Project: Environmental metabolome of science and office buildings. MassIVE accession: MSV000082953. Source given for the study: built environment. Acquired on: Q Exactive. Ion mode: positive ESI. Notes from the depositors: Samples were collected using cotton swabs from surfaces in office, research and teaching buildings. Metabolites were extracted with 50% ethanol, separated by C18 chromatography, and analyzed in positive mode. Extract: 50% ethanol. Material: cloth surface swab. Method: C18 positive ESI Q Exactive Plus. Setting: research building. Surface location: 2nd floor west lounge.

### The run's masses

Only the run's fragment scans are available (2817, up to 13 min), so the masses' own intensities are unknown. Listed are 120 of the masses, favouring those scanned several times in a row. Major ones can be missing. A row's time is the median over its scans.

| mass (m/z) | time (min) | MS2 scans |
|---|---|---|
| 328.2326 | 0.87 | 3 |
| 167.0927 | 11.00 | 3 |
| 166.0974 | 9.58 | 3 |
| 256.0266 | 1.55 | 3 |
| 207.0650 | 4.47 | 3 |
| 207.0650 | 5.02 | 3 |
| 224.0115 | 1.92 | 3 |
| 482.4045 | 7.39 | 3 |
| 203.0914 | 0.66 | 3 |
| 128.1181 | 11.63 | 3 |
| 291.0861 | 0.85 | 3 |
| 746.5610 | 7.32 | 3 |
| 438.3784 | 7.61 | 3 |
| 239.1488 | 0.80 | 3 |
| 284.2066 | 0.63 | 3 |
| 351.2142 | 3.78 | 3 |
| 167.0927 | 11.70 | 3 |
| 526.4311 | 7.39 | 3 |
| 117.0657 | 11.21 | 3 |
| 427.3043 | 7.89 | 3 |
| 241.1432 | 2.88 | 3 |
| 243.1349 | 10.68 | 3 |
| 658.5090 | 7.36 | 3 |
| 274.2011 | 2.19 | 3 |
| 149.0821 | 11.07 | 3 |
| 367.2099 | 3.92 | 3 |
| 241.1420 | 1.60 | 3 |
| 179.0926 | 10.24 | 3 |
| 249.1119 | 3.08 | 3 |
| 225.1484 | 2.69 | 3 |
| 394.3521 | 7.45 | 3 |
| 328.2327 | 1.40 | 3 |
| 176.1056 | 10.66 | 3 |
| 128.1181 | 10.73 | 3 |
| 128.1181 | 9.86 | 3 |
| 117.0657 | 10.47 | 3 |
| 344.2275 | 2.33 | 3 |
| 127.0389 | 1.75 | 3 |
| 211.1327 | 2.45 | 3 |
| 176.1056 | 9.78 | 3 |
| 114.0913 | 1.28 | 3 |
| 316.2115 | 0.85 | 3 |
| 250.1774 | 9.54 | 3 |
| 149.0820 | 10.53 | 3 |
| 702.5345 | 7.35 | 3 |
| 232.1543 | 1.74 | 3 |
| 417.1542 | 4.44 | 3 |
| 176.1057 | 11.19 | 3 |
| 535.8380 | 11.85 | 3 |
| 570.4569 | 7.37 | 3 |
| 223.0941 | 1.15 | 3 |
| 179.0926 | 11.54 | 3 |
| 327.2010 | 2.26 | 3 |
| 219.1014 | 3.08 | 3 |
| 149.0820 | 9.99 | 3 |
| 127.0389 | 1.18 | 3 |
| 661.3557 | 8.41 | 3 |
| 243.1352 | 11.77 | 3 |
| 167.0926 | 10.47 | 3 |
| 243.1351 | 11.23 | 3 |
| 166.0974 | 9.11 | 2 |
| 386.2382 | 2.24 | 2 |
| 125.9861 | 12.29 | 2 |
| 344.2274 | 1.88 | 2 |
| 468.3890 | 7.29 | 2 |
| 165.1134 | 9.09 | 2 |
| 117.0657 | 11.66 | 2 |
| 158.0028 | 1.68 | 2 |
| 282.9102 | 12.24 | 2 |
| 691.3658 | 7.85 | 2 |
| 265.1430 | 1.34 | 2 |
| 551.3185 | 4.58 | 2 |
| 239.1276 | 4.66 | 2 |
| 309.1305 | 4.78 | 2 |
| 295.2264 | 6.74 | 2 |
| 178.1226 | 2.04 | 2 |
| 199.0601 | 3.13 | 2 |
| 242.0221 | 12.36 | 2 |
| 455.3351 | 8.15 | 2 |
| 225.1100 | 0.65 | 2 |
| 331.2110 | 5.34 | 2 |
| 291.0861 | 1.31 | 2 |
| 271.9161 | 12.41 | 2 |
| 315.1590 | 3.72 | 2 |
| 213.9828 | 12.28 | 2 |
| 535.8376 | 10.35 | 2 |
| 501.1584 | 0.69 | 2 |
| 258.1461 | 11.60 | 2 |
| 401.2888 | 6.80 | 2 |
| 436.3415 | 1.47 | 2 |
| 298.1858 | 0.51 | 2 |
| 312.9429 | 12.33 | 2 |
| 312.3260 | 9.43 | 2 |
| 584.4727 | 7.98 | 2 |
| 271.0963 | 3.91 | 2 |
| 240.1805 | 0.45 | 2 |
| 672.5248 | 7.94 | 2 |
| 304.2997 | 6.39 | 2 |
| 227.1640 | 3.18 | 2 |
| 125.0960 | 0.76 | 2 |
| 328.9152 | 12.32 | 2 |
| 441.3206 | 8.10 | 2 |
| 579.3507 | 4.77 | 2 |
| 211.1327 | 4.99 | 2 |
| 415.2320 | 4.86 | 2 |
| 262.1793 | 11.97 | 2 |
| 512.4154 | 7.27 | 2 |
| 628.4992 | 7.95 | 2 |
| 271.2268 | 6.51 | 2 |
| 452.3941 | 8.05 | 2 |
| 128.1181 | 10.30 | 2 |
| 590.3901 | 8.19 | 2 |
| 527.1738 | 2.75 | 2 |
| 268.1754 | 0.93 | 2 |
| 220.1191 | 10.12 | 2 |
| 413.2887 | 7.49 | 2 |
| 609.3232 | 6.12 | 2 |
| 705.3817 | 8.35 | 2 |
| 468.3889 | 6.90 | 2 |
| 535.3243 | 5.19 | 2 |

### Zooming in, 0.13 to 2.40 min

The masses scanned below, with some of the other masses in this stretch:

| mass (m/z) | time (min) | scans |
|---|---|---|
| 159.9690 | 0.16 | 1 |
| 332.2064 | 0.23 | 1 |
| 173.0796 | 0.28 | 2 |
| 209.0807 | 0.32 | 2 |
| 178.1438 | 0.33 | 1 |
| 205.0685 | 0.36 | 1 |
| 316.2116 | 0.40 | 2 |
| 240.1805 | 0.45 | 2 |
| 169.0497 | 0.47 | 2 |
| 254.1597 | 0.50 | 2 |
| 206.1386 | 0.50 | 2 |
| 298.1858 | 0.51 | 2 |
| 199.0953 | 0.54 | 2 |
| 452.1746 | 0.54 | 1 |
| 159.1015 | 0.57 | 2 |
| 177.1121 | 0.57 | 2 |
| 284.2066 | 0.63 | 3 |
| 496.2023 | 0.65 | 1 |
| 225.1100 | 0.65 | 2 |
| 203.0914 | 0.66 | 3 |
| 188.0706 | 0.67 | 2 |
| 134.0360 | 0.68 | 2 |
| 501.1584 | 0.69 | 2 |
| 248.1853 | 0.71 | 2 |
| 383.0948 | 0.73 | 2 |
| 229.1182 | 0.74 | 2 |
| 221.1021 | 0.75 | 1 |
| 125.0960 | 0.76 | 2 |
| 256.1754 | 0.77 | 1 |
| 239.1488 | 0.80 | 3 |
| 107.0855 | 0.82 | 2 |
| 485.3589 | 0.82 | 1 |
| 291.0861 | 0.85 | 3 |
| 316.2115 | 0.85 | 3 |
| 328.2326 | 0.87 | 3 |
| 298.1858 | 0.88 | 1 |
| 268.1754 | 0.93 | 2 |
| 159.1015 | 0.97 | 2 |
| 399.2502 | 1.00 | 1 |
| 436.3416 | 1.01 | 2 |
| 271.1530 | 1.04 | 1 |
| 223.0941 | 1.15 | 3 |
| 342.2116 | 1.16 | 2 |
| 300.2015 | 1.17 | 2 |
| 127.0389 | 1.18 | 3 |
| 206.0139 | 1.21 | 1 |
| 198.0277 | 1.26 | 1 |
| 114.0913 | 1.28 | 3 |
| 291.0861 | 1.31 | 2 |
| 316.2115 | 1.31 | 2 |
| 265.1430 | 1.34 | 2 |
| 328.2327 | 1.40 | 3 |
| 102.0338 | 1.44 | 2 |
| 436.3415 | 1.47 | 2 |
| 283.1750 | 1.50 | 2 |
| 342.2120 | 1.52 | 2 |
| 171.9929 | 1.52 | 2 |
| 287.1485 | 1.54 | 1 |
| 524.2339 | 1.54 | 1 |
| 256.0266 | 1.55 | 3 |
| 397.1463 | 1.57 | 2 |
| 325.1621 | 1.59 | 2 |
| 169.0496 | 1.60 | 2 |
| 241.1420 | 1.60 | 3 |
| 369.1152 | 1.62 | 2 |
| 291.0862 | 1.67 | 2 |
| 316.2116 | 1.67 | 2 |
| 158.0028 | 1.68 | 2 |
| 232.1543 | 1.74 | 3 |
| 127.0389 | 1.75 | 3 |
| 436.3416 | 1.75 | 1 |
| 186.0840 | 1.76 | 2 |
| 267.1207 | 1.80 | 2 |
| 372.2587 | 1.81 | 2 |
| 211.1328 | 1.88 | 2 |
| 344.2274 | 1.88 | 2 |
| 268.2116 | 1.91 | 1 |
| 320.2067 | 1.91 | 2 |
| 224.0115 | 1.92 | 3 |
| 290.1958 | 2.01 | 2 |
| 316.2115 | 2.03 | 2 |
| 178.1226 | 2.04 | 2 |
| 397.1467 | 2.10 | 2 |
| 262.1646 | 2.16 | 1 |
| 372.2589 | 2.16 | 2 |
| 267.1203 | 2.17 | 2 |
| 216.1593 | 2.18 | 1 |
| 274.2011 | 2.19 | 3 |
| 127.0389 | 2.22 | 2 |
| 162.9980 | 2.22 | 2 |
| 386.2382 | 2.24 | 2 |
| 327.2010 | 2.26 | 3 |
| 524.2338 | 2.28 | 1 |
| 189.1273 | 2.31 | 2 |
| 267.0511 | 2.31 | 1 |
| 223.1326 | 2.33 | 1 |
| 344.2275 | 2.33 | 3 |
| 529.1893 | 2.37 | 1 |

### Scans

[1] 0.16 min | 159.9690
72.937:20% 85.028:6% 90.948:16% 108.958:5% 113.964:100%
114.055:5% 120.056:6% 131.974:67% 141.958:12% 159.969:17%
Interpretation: Probably not a sample metabolite as such: iron adduct ion, FeC3H6NO3+. Confidence 0.97.

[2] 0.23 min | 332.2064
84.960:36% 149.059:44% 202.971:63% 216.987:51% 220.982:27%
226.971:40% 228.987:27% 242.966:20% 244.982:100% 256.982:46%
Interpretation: Ion formula probably C16H30NO6+. The call may need more than this one scan. Much of the strong signal is not assigned to this ion.

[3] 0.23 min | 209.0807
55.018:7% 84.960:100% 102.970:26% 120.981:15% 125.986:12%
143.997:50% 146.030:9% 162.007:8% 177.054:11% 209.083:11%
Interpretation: Composition C11H13O4+; not identified further. A better scan would help confirm this. Much of the strong signal is not assigned to this ion.

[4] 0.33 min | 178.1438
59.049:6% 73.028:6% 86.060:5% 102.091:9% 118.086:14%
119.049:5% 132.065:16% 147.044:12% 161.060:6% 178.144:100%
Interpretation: Likely formula C8H20NO3 ([M]+, ion C8H20NO3+). Confidence 0.76.
Peak formulas, by exact mass:
  178.144 C8H20NO3+ precursor
  118.086 C5H12NO2+ loss of C3H8O
  102.091 C5H12NO+ loss of C3H8O2
  86.060 C4H8NO+
  73.028 C3H5O2+
  59.049 C3H7O+
Possible structures for C8H20NO3 [M]+ (probability):
  bis(2-hydroxyethyl)-(3-hydroxypropyl)-methylazanium, C[N+](CCO)(CCO)CCCO, p=0.15
  not listed, p=0.85

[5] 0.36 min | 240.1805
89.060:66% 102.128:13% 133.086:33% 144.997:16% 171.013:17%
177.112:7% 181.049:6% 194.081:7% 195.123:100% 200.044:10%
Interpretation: Likely formula C10H22O5 ([M+NH4]+, ion C10H26NO5+). Confidence 0.76.
Peak formulas, by exact mass:
  195.123 C8H19O5+ loss of C2H7N
  177.112 C8H17O4+
  89.060 C4H9O2+
Possible structures for C10H22O5 [M+NH4]+ (probability):
  3,6,9,12-Tetraoxatetradecan-1-ol, CCOCCOCCOCCOCCO, p=0.21
  not listed, p=0.79

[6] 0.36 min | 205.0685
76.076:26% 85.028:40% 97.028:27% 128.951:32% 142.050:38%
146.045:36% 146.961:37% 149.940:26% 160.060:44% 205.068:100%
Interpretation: Fragments with one fitting formula: 160.060 C6H10NO4+, 146.045 C5H8NO4+.

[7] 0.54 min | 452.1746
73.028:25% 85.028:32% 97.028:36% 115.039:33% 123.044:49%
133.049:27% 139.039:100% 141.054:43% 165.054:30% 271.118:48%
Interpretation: [M+NH4]+ of C18H26O12; a weak lead is COc1cc(OC2OC(COC3OCC(O)(CO)C3O)C(O)C(O)C2O)ccc1O or something close to it. Confidence 0.51.
Peak formulas, by exact mass:
  271.118 C13H19O6+
  165.054 C9H9O3+
  141.054 C7H9O3+
  139.039 C7H7O3+
  133.049 C5H9O4+
  123.044 C7H7O2+
  115.039 C5H7O3+
  97.028 C5H5O2+
  85.028 C4H5O2+
  73.028 C3H5O2+

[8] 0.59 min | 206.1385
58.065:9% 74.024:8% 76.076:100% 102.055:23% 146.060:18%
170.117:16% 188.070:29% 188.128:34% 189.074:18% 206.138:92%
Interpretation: [M+H]+ of C9H19NO4. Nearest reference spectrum Dexpanthenol, CC(C)(CO)C(O)C(=O)NCCCO; the fit is partial, so an isomer is as likely.
Peak formulas, by exact mass:
  206.138 C9H20NO4+ precursor
  188.128 C9H18NO3+ loss of H2O
  170.117 C9H16NO2+ loss of 2 H2O
  102.055 C4H8NO2+
  76.076 C3H10NO+
  74.024 C2H4NO2+
  58.065 C3H8N+

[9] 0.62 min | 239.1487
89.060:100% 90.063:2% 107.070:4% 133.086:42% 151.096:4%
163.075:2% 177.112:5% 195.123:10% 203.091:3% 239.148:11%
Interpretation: Composition C10H23O6+; not identified further. Confidence 1.00. Likely class: Organooxygen compounds. May be an in-source fragment.
Peak formulas, by exact mass:
  239.148 C10H23O6+ precursor
  195.123 C8H19O5+ loss of C2H4O
  177.112 C8H17O4+ loss of C2H6O2
  133.086 C6H13O3+
  107.070 C4H11O3+
  89.060 C4H9O2+

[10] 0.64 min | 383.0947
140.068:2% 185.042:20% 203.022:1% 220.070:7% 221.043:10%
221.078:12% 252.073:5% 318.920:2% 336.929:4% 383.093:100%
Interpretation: Likely formula C15H20O10 ([M+Na]+, ion C15H20NaO10+). Confidence 0.94.
Peak formulas, by exact mass:
  383.093 C15H20NaO10+ precursor
  221.078 C10H14NaO4+
  221.043 C9H10NaO5+
  220.070 C10H13NaO4+•
  185.042 C6H10NaO5+
Possible structures for C15H20O10 [M+Na]+ (probability):
  Benzoic acid + 1O, 2MeO, O-Hex, COc1cc(C(=O)OC2OC(CO)C(O)C(O)C2O)cc(OC)c1O, p=0.11
  Glucosyringic acid, COc1cc(C(=O)O)cc(OC)c1OC1OC(CO)C(O)C(O)C1O, p=0.09
  COc1cc(C(=O)OC2OC(CO)C(O)C(O)C2O)cc(O)c1OC, p=0.03
  not listed, p=0.77

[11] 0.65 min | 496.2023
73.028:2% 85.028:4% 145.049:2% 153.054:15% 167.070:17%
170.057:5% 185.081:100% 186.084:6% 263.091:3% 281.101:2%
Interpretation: Level 2: 2-[(3,4,5-trihydroxyoxan-2-yl)oxymethyl]-6-(3,4,5-trimethoxyphenoxy)oxane-3,4,5-triol | C20H30O13 | [M+NH4]+ | c1(OC2OC(COC3OCC(O)C(O)C3O)C(O)C(O)C2O)cc(OC)c(OC)c(OC)c1 Isomers are not excluded. Class: Organic oxygen compounds > Organooxygen compounds.
Peak formulas, by exact mass:
  263.091 C14H15O5+
  185.081 C9H13O4+
  167.070 C9H11O3+
  153.054 C8H9O3+
  145.049 C6H9O4+
  85.028 C4H5O2+
  73.028 C3H5O2+

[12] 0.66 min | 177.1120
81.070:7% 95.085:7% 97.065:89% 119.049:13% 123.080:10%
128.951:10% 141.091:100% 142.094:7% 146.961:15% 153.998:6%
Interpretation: Likely formula C8H16O4 ([M+H]+, ion C8H17O4+). Confidence 0.94.
Peak formulas, by exact mass:
  141.091 C8H13O2+ loss of 2 H2O
  123.080 C8H11O+ loss of 3 H2O
  97.065 C6H9O+
  95.085 C7H11+
  81.070 C6H9+
Possible structures for C8H16O4 [M+H]+ (probability):
  CC(O)C1(O)CCC(O)OC1C (in silico), p=0.18
  2,3-Dihydropyrenophorolic acid, CC(O)CCC(O)CCC(=O)O, p=0.04
  not listed, p=0.78

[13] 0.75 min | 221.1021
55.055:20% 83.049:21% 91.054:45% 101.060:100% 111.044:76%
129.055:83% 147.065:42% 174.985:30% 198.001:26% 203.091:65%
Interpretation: Likely formula C9H16O6 ([M+H]+, ion C9H17O6+). Confidence 0.95.
Peak formulas, by exact mass:
  203.091 C9H15O5+ loss of H2O
  147.065 C6H11O4+ loss of C3H6O2
  129.055 C6H9O3+ loss of C3H8O3
  111.044 C6H7O2+
  101.060 C5H9O2+
  91.054 C7H7+
  83.049 C5H7O+
  55.055 C4H7+
Possible structures for C9H16O6 [M+H]+ (probability):
  6-(2,3-dihydroxypropoxy)-6-oxohexanoic acid, O=C(O)CCCCC(=O)OCC(O)CO, p=0.16
  6-(1,3-dihydroxypropan-2-yloxy)-6-oxohexanoic acid, O=C(O)CCCCC(=O)OC(CO)CO, p=0.04
  not listed, p=0.80

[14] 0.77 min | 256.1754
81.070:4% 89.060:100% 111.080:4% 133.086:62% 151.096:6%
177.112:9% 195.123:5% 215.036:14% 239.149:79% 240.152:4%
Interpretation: Tentatively pentaethylene glycol, OCCOCCOCCOCCOCCO (C10H22O6, [M+NH4]+). Confidence 0.63.
Peak formulas, by exact mass:
  239.149 C10H23O6+ loss of NH3
  195.123 C8H19O5+ loss of C2H7NO
  177.112 C8H17O4+
  151.096 C6H15O4+
  133.086 C6H13O3+
  111.080 C7H11O+
  89.060 C4H9O2+
Possible structures for C10H22O6 [M+NH4]+ (probability):
  pentaethylene glycol, OCCOCCOCCOCCOCCO, p=0.63
  not listed, p=0.37

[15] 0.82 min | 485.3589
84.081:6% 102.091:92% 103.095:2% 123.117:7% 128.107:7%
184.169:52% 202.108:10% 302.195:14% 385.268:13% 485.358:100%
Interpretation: Likely formula C26H48N2O6 ([M+H]+, ion C26H49N2O6+). Confidence 0.98.
Peak formulas, by exact mass:
  485.358 C26H49N2O6+ precursor
  385.268 C20H37N2O5+
  202.108 C9H16NO4+
  184.169 C11H22NO+
  128.107 C7H14NO+
  123.117 C9H15+
  102.091 C5H12NO+
  84.081 C5H10N+
Possible structures for C26H48N2O6 [M+H]+ (probability):
  CC1(C)CC(OC(=O)CCC(=O)OC2CC(C)(C)N(CCO)C(C)(C)C2)CC(C)(C)N1CCO, p=0.49
  CCON1C(C)(C)CC(OC(=O)CCC(=O)OC2CC(C)(C)N(OCC)C(C)(C)C2)CC1(C)C, p=0.05
  not listed, p=0.46

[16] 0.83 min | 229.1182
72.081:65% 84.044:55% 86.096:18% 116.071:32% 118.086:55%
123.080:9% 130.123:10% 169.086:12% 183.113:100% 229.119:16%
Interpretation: Composition C10H17N2O4+; not identified further. Confidence 1.00. Likely class: Carboxylic acids and derivatives.
Peak formulas, by exact mass:
  229.119 C10H17N2O4+ precursor
  183.113 C9H15N2O2+ loss of CH2O2
  169.086 C9H13O3+ loss of CH4N2O
  130.123 C7H16NO+ loss of C3HNO3
  123.080 C8H11O+
  118.086 C5H12NO2+
  116.071 C5H10NO2+
  86.096 C5H12N+
  84.044 C4H6NO+
  72.081 C4H10N+
Possible structures for C10H16N2O4 [M+H]+ (probability):
  Pyroglutamylvaline, CC(C)C(NC(=O)C1CCC(=O)N1)C(=O)O, p=0.29
  3-(3,6-dioxo-5-propan-2-ylpiperazin-2-yl)propanoic acid, CC(C)C1NC(=O)C(CCC(=O)O)NC1=O, p=0.07
  not listed, p=0.64

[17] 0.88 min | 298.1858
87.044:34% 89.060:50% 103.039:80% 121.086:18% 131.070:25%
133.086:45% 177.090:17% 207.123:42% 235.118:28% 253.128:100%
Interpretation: Likely formula C12H24O7 ([M+NH4]+, ion C12H28NO7+). Confidence 0.95. Likely class: Carboxylic acids and derivatives.
Peak formulas, by exact mass:
  253.128 C10H21O7+ loss of C2H7N
  235.118 C10H19O6+
  207.123 C9H19O5+ loss of C3H9NO2
  133.086 C6H13O3+
  131.070 C6H11O3+
  121.086 C5H13O3+
  103.039 C4H7O3+
  89.060 C4H9O2+
  87.044 C4H7O2+
Possible structures for C12H24O7 [M+NH4]+ (probability):
  CCOC(=O)COCCOCCOCCOCCO, p=0.48
  not listed, p=0.52

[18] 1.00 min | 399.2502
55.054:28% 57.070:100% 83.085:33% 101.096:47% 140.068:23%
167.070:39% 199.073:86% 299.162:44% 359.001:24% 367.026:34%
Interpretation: Tentatively Tri(butoxyethyl)phosphate, CCCCOCCOP(=O)(OCCOCCCC)OCCOCCCC (C18H39O7P, [M+H]+). Confidence 0.62.
Peak formulas, by exact mass:
  299.162 C12H28O6P+
  199.073 C6H16O5P+
  167.070 C9H11O3+
  101.096 C6H13O+
  83.085 C6H11+
  57.070 C4H9+
  55.054 C4H7+
Possible structures for C18H39O7P [M+H]+ (probability):
  Tri(butoxyethyl)phosphate, CCCCOCCOP(=O)(OCCOCCCC)OCCOCCCC, p=0.62
  tris[2-(2-methylpropoxy)ethyl] phosphate, CC(C)COCCOP(=O)(OCCOCC(C)C)OCCOCC(C)C, p=0.06
  tris(2-butan-2-yloxyethyl) phosphate, CCC(C)OCCOP(=O)(OCCOC(C)CC)OCCOC(C)CC, p=0.03
  not listed, p=0.29

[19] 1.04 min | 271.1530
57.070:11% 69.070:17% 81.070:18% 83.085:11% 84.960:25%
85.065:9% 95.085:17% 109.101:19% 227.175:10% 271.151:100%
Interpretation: Losses from the precursor: C6H10O5 to 109.101. Fragments with one fitting formula: 109.101 C8H13+, 95.085 C7H11+, 85.065 C5H9O+, 83.085 C6H11+, 81.070 C6H9+, 69.070 C5H9+, 57.070 C4H9+.

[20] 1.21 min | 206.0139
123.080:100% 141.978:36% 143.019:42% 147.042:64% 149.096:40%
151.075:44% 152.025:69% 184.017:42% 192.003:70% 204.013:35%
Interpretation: Unknown.

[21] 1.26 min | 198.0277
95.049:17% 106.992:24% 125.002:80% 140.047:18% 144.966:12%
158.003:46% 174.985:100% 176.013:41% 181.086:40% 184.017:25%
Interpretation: Unknown.

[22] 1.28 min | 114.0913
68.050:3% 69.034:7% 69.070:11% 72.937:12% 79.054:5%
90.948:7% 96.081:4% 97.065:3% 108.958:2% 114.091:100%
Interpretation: Likely formula C6H11NO ([M+H]+, ion C6H12NO+). Confidence 0.78.
Peak formulas, by exact mass:
  114.091 C6H12NO+ precursor
  97.065 C6H9O+ loss of NH3
  96.081 C6H10N+ loss of H2O
  79.054 C6H7+ loss of H2O + NH3
  69.070 C5H9+ loss of CH3NO
  69.034 C4H5O+ loss of C2H7N
  68.050 C4H6N+ loss of C2H6O
Possible structures for C6H11NO [M+H]+ (probability):
  Caprolactam, OC1=NCCCCC1, p=0.25
  3-iminohexan-2-one, CCCC(=N)C(C)=O, p=0.05
  not listed, p=0.70

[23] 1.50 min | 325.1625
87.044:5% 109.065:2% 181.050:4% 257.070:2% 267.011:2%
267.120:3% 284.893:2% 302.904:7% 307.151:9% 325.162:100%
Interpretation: Likely formula C15H26O6 ([M+Na]+, ion C15H26NaO6+). Confidence 0.93.
Peak formulas, by exact mass:
  325.162 C15H26NaO6+ precursor
  307.151 C15H24NaO5+ loss of H2O
  267.120 C12H20NaO5+ loss of C3H6O
  109.065 C7H9O+
  87.044 C4H7O2+

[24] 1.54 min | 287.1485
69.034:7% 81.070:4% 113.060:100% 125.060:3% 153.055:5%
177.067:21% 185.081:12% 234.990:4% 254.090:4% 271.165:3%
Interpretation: Tentatively C=C(C)C(=O)OCCOCCOCCOC(=O)C(=C)C (C14H22O6, [M+H]+). Confidence 0.56.
Peak formulas, by exact mass:
  185.081 C9H13O4+
  153.055 C8H9O3+
  113.060 C6H9O2+
  69.034 C4H5O+
Possible structures for C14H22O6 [M+H]+ (probability):
  C=C(C)C(=O)OCCOCCOCCOC(=O)C(=C)C, p=0.56
  not listed, p=0.44

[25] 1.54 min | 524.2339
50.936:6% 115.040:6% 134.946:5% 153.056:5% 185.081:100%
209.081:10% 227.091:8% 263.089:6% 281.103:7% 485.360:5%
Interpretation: Likely formula C22H34O13 ([M+NH4]+, ion C22H38NO13+). Confidence 0.95.
Peak formulas, by exact mass:
  227.091 C11H15O5+
  209.081 C11H13O4+
  185.081 C9H13O4+
  115.040 C5H7O3+

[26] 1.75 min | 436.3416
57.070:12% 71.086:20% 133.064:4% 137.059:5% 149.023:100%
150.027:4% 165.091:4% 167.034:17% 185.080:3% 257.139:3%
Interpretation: Likely formula C26H42O4 ([M+NH4]+, ion C26H46NO4+). Confidence 0.91. Likely class: Benzene and substituted derivatives.
Peak formulas, by exact mass:
  167.034 C8H7O4+
  165.091 C10H13O2+
  149.023 C8H5O3+
  137.059 C8H9O2+
  71.086 C5H11+
  57.070 C4H9+
Possible structures for C26H42O4 [M+NH4]+ (probability):
  Dinonyl phthalate, CCCCCCCCCOC(=O)c1ccccc1C(=O)OCCCCCCCCC, p=0.11
  Octyl decyl phthalate, CCCCCCCCCCOC(=O)c1ccccc1C(=O)OCCCCCCCC, p=0.05
  1-O-heptyl 2-O-undecyl benzene-1,2-dicarboxylate, CCCCCCCCCCCOC(=O)c1ccccc1C(=O)OCCCCCCC, p=0.04
  bis(2-ethylheptyl) benzene-1,2-dicarboxylate, CCCCCC(CC)COC(=O)c1ccccc1C(=O)OCC(CC)CCCCC, p=0.03
  not listed, p=0.77

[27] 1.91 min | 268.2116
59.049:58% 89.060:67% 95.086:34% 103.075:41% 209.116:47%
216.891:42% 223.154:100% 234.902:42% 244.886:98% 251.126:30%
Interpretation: Likely formula C12H26O5 ([M+NH4]+, ion C12H30NO5+). Confidence 0.76.
Peak formulas, by exact mass:
  223.154 C10H23O5+ loss of C2H7N
  103.075 C5H11O2+
  95.086 C7H11+
  89.060 C4H9O2+
  59.049 C3H7O+

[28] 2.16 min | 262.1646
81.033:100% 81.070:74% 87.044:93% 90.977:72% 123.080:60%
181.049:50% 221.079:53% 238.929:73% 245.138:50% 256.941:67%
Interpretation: Likely formula C12H20O5 ([M+NH4]+, ion C12H24NO5+). Confidence 0.96.
Peak formulas, by exact mass:
  245.138 C12H21O5+ loss of NH3
  123.080 C8H11O+
  87.044 C4H7O2+
  81.070 C6H9+
  81.033 C5H5O+

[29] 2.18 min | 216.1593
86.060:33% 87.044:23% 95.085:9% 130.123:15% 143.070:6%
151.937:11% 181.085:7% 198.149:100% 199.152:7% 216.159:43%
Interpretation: Likely formula C11H21NO3 ([M+H]+, ion C11H22NO3+). Confidence 0.92.
Peak formulas, by exact mass:
  216.159 C11H22NO3+ precursor
  198.149 C11H20NO2+ loss of H2O
  143.070 C7H11O3+ loss of C4H11N
  130.123 C7H16NO+ loss of C4H6O2
  95.085 C7H11+
  87.044 C4H7O2+
  86.060 C4H8NO+

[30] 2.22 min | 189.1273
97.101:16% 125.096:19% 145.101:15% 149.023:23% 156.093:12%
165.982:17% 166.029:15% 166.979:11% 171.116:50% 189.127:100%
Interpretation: Composition C13H17O+; not identified further. Confidence 0.99.
Peak formulas, by exact mass:
  189.127 C13H17O+ precursor
  171.116 C13H15+ loss of H2O
  156.093 C12H12+•
  145.101 C11H13+ loss of C2H4O
  125.096 C8H13O+ loss of C5H4
  97.101 C7H13+ loss of C6H4O

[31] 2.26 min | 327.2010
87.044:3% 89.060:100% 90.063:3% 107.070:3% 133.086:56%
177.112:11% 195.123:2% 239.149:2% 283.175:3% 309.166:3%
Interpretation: Best structure, with high confidence: heptaethylene glycol, OCCOCCOCCOCCOCCOCCOCCO (C14H30O8, [M+H]+). Confidence 0.98. Likely class: Organooxygen compounds.
Peak formulas, by exact mass:
  177.112 C8H17O4+ from *CCOCCOCCOCCO
  133.086 C6H13O3+ from *CCOCCOCCO
  89.060 C4H9O2+ from *CCOCCO
Possible structures for C14H30O8 [M+H]+ (probability):
  heptaethylene glycol, OCCOCCOCCOCCOCCOCCOCCO, p=0.98
  not listed, p=0.02

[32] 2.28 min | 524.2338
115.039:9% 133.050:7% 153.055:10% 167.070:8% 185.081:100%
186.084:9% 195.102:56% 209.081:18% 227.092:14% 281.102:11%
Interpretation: Level 3: related to the [M+NH4]+ ion of Kelampayoside A, COc1cc(OC2OC(COC3OCC(O)(CO)C3O)C(O)C(O)C2O)cc(OC)c1OC, with +C2H4 (+28.0313 Da). That gives C22H34O13 ([M+NH4]+). The link is tentative.
Peak formulas, by exact mass:
  281.102 C14H17O6+
  227.092 C11H15O5+
  209.081 C11H13O4+
  195.102 C11H15O3+
  185.081 C9H13O4+
  167.070 C9H11O3+
  153.055 C8H9O3+
  133.050 C5H9O4+
  115.039 C5H7O3+

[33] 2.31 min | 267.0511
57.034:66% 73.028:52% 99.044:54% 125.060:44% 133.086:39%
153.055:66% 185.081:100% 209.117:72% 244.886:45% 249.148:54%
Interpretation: Fragments with one fitting formula: 153.055 C8H9O3+, 133.086 C6H13O3+, 125.060 C7H9O2+, 99.044 C5H7O2+, 73.028 C3H5O2+, 57.034 C3H5O+. Possible markers: 133.086 (polyethylene glycol unit).

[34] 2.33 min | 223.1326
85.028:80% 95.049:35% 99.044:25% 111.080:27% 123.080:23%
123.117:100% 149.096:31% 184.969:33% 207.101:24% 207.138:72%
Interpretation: Composition C13H19O3+; not identified further. Confidence 0.99.
Peak formulas, by exact mass:
  207.101 C12H15O3+ loss of CH4
  149.096 C10H13O+ loss of C3H6O2
  123.117 C9H15+
  123.080 C8H11O+
  111.080 C7H11O+
  99.044 C5H7O2+
  95.049 C6H7O+
  85.028 C4H5O2+

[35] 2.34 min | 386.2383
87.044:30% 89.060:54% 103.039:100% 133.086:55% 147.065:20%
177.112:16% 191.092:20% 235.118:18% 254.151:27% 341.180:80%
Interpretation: Likely formula C16H32O9 ([M+NH4]+, ion C16H36NO9+). Confidence 0.95.
Peak formulas, by exact mass:
  341.180 C14H29O9+ loss of C2H7N
  254.151 C14H22O4+•
  191.092 C8H15O5+
  177.112 C8H17O4+
  147.065 C6H11O4+
  133.086 C6H13O3+
  103.039 C4H7O3+
  89.060 C4H9O2+
  87.044 C4H7O2+
Possible structures for C16H32O9 [M+NH4]+ (probability):
  CCOC(=O)COCCOCCOCCOCCOCCOCCO, p=0.14
  not listed, p=0.86

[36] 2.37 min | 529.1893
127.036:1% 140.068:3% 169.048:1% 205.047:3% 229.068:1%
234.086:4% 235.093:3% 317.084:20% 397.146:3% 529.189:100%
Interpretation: Likely formula C22H34O13 ([M+Na]+, ion C22H34NaO13+). Confidence 0.95.
Peak formulas, by exact mass:
  529.189 C22H34NaO13+ precursor
  397.146 C17H26NaO9+
  317.084 C11H18NaO9+
  235.093 C11H16NaO4+
  234.086 C11H15NaO4+•
  205.047 C9H10NaO4+

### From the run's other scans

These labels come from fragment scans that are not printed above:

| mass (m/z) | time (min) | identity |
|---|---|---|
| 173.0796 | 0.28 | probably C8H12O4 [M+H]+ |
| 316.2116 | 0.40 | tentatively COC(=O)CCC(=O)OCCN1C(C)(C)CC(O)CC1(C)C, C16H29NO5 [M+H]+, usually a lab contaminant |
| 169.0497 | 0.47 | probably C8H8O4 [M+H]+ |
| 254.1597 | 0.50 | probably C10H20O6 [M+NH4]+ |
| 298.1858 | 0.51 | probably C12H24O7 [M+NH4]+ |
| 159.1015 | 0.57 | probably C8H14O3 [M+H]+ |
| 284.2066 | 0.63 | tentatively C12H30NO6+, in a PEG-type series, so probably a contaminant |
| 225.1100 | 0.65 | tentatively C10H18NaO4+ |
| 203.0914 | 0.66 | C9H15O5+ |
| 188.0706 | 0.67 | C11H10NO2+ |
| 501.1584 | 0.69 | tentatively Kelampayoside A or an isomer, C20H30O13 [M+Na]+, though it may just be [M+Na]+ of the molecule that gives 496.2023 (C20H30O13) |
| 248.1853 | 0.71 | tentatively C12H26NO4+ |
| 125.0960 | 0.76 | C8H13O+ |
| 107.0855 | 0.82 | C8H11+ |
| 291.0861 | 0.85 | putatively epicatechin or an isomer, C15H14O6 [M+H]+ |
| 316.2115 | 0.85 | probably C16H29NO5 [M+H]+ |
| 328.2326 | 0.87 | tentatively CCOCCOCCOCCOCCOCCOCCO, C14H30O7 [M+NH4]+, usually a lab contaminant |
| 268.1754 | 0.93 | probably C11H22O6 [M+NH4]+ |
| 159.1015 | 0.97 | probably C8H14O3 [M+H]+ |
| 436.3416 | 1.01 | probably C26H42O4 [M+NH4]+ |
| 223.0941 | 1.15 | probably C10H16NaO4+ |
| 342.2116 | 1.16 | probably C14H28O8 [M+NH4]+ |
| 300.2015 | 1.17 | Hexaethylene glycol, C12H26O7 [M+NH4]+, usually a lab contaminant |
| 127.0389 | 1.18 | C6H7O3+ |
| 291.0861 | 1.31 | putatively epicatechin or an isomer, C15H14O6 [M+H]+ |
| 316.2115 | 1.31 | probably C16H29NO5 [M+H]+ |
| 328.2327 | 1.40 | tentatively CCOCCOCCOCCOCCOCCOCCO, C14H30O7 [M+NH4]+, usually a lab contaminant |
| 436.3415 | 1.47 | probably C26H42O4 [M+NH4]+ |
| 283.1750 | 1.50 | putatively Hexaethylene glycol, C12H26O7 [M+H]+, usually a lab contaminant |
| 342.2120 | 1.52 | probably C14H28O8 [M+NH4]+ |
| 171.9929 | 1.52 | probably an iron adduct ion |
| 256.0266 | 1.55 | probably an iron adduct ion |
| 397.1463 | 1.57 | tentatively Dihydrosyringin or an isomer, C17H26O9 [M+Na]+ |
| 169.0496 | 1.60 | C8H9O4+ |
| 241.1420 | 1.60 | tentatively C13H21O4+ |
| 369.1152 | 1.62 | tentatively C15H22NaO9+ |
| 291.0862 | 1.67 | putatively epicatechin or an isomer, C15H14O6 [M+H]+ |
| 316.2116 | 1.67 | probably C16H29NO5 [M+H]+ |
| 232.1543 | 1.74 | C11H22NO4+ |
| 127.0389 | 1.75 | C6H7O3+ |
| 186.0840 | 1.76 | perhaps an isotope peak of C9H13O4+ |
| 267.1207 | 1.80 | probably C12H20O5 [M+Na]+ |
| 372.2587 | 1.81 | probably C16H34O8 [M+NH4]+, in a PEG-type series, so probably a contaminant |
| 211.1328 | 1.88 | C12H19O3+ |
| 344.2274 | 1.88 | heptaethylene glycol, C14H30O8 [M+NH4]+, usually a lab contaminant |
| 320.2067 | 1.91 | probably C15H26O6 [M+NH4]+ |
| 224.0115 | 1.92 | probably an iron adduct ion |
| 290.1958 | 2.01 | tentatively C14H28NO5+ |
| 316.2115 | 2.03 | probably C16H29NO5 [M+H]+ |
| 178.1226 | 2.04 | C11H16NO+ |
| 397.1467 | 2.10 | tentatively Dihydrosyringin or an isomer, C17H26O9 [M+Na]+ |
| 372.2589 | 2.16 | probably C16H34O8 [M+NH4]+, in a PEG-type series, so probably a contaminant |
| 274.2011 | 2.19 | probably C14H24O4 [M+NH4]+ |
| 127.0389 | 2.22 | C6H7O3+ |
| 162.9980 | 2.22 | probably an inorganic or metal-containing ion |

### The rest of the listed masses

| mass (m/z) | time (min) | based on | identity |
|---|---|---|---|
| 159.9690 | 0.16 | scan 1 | probably an iron adduct ion |
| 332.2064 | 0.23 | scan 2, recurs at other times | tentatively C16H30NO6+ (the spectrum may be mixed) (perhaps background, or a peak's tail) |
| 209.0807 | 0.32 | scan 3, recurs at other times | probably C11H13O4+ (the spectrum may be mixed) (perhaps background, or a peak's tail) |
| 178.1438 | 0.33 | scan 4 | probably C8H20NO3 [M]+ |
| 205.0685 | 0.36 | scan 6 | unassigned |
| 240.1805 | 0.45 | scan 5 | probably C10H22O5 [M+NH4]+, in a PEG-type series, so probably a contaminant |
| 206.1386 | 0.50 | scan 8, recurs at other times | tentatively Dexpanthenol or an isomer, C9H19NO4 [M+H]+ (perhaps background, or a peak's tail) |
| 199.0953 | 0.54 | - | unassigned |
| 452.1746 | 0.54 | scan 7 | tentatively COc1cc(OC2OC(COC3OCC(O)(CO)C3O)C(O)C(O)C2O)ccc1O or an isomer, C18H26O12 [M+NH4]+ |
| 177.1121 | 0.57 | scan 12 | probably C8H16O4 [M+H]+ |
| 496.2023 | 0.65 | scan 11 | putatively 2-[(3,4,5-trihydroxyoxan-2-yl)oxymethyl]-6-(3,4,5-trimethoxyphenoxy)oxane-3,4,5-triol or an isomer, C20H30O13 [M+NH4]+ |
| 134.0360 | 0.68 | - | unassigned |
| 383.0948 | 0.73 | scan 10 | probably C15H20O10 [M+Na]+ |
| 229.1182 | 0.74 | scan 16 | C10H17N2O4+ |
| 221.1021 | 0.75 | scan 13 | probably C9H16O6 [M+H]+ |
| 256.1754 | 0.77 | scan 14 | tentatively pentaethylene glycol, C10H22O6 [M+NH4]+, usually a lab contaminant |
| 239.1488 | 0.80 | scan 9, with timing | probably [M+H]+ of the molecule that gives 256.1754 (tentatively pentaethylene glycol), usually a lab contaminant |
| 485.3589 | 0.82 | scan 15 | probably C26H48N2O6 [M+H]+ |
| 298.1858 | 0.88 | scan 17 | probably C12H24O7 [M+NH4]+ |
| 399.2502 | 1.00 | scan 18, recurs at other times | tentatively Tri(butoxyethyl)phosphate, C18H39O7P [M+H]+, usually a lab contaminant (perhaps background, or a peak's tail) |
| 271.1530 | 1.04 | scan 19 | unassigned |
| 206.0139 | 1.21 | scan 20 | unassigned |
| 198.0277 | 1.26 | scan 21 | unassigned |
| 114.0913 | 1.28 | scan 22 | probably C6H11NO [M+H]+ |
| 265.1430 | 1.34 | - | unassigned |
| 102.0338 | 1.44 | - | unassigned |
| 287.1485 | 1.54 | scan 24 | tentatively C=C(C)C(=O)OCCOCCOCCOC(=O)C(=C)C, C14H22O6 [M+H]+, usually a lab contaminant |
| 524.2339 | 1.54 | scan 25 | probably C22H34O13 [M+NH4]+ |
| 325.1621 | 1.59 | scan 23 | probably C15H26O6 [M+Na]+ |
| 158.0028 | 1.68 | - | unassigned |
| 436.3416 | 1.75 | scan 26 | probably C26H42O4 [M+NH4]+ |
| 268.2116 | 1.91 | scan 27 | probably C12H26O5 [M+NH4]+ |
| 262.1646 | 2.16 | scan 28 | probably C12H20O5 [M+NH4]+ |
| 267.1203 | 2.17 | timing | probably [M+Na]+ of the molecule that gives 262.1646 (C12H20O5) |
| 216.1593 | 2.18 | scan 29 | probably C11H21NO3 [M+H]+ |
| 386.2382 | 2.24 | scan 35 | probably C16H32O9 [M+NH4]+ |
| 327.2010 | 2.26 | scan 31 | heptaethylene glycol, C14H30O8 [M+H]+, usually a lab contaminant |
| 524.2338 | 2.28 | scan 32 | probably C22H34O13 [M+NH4]+ |
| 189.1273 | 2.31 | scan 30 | C13H17O+ |
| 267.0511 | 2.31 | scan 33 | unassigned |
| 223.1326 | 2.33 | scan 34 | C13H19O3+ |
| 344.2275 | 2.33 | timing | probably [M+NH4]+ of the molecule that gives 327.2010 (heptaethylene glycol), usually a lab contaminant |
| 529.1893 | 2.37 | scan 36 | probably C22H34O13 [M+Na]+ |

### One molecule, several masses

- At 0.77 min, 2 masses probably come from one molecule, tentatively pentaethylene glycol (C10H22O6), usually a lab contaminant: 256.1754 [M+NH4]+ and 239.1488 [M+H]+.
- At 2.16 min, 2 masses probably come from one molecule, C12H20O5: 262.1646 [M+NH4]+ and 267.1203 [M+Na]+.
- At 2.26 min, 2 masses probably come from one molecule, heptaethylene glycol (C14H30O8), usually a lab contaminant: 327.2010 [M+H]+ and 344.2275 [M+NH4]+.